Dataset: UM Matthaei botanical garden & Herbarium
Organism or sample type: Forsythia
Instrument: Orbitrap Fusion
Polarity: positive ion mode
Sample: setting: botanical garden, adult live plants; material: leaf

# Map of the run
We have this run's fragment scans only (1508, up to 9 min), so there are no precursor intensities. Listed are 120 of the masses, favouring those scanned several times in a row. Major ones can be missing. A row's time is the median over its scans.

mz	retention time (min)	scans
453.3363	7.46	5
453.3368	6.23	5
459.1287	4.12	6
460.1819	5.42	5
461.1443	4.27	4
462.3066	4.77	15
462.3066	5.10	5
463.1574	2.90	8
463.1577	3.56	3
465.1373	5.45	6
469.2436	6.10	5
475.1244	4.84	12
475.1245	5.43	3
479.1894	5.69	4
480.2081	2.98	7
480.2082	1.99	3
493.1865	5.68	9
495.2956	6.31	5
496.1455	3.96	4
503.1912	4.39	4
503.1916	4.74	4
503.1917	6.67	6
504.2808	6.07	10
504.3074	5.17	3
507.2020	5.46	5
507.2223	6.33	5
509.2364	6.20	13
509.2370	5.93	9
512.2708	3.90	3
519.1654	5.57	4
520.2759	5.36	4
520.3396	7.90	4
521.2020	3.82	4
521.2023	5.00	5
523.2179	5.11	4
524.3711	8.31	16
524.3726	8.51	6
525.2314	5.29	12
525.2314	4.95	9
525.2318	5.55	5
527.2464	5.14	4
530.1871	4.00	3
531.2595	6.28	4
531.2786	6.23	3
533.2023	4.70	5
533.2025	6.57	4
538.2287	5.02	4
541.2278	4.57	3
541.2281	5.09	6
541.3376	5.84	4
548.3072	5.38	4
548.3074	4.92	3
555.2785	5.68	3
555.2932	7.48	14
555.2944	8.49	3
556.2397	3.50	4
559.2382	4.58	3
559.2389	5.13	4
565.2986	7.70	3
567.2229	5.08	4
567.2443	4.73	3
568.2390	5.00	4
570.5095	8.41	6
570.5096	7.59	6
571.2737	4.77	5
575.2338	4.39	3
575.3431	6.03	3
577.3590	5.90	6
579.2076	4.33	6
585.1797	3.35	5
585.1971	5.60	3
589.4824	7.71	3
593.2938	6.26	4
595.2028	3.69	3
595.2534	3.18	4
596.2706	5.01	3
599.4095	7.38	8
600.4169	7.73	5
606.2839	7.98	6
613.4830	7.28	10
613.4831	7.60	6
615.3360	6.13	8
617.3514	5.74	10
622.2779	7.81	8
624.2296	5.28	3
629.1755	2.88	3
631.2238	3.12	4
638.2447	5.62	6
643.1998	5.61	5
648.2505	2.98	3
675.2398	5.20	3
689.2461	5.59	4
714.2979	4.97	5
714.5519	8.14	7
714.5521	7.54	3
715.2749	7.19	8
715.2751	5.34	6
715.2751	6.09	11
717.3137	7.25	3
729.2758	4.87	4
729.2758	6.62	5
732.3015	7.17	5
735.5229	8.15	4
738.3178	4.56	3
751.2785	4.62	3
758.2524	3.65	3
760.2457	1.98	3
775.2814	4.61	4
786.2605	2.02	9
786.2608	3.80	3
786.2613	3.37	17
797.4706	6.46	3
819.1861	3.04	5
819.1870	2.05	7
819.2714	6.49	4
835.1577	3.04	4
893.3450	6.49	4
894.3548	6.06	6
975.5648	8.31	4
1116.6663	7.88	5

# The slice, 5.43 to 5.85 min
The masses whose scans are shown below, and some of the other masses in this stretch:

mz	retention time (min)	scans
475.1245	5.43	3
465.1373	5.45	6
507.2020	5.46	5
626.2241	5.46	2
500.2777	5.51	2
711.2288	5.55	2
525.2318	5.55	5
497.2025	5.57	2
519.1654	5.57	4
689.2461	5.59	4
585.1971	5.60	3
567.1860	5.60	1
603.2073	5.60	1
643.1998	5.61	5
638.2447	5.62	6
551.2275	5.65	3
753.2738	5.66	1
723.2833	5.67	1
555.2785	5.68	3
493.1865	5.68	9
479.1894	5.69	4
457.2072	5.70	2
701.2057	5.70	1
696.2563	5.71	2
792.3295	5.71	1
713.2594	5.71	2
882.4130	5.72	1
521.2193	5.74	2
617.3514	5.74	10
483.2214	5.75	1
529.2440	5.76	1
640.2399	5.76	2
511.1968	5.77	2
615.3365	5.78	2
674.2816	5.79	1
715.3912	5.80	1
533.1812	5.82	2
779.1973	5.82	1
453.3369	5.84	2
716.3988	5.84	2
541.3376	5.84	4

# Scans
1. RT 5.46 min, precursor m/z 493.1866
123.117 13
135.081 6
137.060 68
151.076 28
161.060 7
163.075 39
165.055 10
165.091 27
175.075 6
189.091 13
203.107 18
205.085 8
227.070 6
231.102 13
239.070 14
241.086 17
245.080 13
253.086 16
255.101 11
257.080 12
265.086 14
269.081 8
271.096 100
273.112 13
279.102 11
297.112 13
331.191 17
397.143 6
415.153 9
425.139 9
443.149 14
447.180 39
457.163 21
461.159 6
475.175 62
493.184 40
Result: Composition C28H29O8+; not identified further.

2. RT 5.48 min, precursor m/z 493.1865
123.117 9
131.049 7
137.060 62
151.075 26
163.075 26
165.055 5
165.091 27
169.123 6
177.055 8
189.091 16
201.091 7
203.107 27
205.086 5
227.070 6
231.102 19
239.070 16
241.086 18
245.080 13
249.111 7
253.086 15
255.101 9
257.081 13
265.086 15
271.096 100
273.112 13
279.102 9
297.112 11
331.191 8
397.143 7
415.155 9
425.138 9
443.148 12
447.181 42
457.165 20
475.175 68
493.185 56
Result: Composition C28H29O8+; not identified further.

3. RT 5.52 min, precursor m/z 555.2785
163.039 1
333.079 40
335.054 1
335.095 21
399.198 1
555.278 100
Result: Ion C26H44NaO11+, likely [M+Na]+ of C26H44O11; structure open.

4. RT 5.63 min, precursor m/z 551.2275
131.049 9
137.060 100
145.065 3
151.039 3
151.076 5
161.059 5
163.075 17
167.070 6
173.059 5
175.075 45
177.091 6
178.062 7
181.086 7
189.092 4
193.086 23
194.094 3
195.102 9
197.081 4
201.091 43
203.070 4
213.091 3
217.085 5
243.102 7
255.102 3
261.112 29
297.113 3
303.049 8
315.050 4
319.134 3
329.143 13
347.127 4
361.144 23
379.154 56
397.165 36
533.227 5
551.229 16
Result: Composition C31H35O9+; not identified further.

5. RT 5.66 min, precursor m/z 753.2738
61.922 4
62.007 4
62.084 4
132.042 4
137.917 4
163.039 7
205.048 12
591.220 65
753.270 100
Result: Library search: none. Tentative formulas, best first: C37H46NaO15+ 0.38.

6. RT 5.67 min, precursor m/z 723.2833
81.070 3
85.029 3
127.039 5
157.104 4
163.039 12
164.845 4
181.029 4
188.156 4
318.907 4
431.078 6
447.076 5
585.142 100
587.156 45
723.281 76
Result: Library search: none. Tentative formulas, best first: C30H47N2O18+ 0.18.

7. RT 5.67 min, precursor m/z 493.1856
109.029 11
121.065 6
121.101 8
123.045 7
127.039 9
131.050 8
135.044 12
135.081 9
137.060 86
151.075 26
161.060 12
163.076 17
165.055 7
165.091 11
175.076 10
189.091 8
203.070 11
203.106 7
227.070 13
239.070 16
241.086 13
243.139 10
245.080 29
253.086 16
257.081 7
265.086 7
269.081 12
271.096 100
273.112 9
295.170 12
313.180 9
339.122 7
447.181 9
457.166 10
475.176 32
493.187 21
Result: Composition C28H29O8+; not identified further.

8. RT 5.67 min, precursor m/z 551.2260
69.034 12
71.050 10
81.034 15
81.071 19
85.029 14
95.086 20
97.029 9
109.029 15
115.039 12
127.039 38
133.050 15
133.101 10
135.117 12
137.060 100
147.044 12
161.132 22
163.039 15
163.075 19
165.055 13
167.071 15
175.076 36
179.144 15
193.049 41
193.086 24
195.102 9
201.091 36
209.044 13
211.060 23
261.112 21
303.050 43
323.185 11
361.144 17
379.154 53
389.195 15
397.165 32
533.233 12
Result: Best ion formula, uncertain: C31H35O9+. A better scan would help confirm this.

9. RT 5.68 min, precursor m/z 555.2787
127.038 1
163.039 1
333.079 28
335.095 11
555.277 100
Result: Ion C26H44NaO11+, likely [M+Na]+ of C26H44O11; structure open.

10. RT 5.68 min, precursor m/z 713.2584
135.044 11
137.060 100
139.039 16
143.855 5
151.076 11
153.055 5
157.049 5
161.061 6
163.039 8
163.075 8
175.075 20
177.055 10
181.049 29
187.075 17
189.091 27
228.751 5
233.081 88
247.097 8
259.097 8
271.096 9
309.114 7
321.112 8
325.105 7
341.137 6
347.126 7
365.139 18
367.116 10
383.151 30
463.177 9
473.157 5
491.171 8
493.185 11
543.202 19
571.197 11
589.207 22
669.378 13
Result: Best ion formula, uncertain: C40H41O12+.

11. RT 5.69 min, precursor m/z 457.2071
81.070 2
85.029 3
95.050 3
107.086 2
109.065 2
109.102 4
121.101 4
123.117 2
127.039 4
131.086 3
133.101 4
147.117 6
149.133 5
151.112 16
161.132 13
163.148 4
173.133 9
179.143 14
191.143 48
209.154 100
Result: Composition C22H33O10+; not identified further.

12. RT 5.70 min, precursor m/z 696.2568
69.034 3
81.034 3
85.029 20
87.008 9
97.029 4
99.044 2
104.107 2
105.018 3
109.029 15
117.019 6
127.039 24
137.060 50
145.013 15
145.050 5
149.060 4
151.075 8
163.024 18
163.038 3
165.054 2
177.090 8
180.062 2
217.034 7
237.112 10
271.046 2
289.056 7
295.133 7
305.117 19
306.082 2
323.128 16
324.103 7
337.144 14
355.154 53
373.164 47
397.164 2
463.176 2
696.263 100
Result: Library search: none. Tentative formulas, best first: C25H46NO21+ 0.73. By mass alone: 127.039 C6H7O3+, 109.029 C6H5O2+, 97.029 C5H5O2+, 87.008 C3H3O3+, 85.029 C4H5O2+.

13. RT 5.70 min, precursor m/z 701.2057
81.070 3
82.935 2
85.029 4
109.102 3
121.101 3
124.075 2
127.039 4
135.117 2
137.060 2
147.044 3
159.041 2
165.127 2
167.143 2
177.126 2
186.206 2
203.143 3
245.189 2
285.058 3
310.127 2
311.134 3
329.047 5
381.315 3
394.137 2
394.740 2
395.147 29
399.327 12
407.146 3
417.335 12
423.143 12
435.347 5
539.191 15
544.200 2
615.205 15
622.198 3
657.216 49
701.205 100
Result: Ion C32H38NaO16+, likely [M+Na]+ of C32H38O16; structure open.

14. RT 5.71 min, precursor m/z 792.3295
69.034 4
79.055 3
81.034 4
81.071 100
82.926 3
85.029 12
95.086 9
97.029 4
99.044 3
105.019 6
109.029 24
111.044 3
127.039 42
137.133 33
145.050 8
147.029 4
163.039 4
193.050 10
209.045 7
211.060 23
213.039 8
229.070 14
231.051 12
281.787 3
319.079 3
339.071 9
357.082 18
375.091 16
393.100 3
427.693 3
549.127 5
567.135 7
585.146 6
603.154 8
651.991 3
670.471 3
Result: Best ion formula, uncertain: C35H54NO19+.

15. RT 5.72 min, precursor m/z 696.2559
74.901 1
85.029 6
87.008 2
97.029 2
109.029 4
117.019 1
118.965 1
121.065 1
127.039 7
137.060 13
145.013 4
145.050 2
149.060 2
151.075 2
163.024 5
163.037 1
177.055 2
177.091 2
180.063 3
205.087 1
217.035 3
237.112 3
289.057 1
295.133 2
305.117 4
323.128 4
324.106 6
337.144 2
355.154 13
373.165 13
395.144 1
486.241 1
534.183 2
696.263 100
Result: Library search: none. Tentative formulas, best first: C38H38N3O10+ 0.12. By mass alone: 145.050 C6H9O4+, 127.039 C6H7O3+, 109.029 C6H5O2+, 87.008 C3H3O3+, 85.029 C4H5O2+.

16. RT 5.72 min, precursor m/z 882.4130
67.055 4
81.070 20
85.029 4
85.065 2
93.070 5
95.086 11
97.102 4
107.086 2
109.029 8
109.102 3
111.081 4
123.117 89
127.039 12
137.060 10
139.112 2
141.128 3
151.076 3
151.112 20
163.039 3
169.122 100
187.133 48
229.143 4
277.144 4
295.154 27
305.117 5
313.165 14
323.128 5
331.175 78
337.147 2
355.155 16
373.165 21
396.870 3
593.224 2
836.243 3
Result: Ion C43H64NO18+, likely [M+NH4]+ of C43H60O18; structure open.

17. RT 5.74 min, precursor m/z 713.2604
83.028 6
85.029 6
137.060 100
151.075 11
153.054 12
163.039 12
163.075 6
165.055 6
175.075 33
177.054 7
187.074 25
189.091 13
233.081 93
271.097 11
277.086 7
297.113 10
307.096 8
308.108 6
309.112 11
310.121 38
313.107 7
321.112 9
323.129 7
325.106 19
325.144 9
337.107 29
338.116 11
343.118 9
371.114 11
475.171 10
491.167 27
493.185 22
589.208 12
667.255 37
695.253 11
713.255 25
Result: Best ion formula, uncertain: C40H41O12+.

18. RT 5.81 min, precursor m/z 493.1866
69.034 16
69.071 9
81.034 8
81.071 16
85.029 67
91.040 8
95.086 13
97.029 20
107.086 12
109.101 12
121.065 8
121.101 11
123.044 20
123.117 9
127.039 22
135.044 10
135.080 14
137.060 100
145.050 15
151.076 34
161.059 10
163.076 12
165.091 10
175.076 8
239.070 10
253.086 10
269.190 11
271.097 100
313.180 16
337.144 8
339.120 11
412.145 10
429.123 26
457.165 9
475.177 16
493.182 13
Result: Best ion formula, uncertain: C28H29O8+.

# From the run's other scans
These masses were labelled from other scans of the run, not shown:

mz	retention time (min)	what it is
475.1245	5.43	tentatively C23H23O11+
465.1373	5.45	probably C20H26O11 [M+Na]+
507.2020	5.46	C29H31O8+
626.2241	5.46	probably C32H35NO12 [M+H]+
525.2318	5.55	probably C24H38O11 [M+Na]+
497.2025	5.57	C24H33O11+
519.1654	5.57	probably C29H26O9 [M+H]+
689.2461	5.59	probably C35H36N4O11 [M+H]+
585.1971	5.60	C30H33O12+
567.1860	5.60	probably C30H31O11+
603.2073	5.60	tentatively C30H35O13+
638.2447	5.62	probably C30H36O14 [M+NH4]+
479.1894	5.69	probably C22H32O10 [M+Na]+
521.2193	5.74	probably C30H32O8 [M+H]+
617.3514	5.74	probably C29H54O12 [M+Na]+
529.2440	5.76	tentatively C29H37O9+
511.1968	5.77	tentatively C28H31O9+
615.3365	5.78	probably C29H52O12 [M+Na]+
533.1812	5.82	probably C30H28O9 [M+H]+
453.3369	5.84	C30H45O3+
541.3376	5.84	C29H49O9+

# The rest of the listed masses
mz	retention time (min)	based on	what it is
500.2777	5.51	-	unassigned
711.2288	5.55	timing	probably [M+Na]+ of the molecule that gives 689.2461 (C35H36N4O11)
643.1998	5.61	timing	probably [M+Na]+ of the molecule that gives 638.2447 (C30H36O14)
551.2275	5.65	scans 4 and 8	C31H35O9+
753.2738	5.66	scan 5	unassigned
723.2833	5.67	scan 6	unassigned
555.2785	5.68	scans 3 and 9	probably C26H44O11 [M+Na]+
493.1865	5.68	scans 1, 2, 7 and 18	C28H29O8+
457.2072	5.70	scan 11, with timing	probably [M+H]+ of the molecule that gives 479.1894 (C22H32O10)
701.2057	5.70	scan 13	probably C32H38O16 [M+Na]+
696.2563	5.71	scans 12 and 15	unassigned
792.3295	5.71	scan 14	tentatively C35H54NO19+
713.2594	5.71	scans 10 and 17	tentatively C40H41O12+
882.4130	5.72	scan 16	probably C43H60O18 [M+NH4]+
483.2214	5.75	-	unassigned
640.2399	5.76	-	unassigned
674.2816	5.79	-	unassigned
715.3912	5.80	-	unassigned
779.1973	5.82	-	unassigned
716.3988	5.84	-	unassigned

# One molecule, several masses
- At 5.59 min, 2 masses probably come from one molecule, C35H36N4O11: 689.2461 [M+H]+ and 711.2288 [M+Na]+.
- At 5.62 min, 2 masses probably come from one molecule, C30H36O14: 638.2447 [M+NH4]+ and 643.1998 [M+Na]+.
- At 5.69 min, 2 masses probably come from one molecule, C22H32O10: 479.1894 [M+Na]+ and 457.2072 [M+H]+.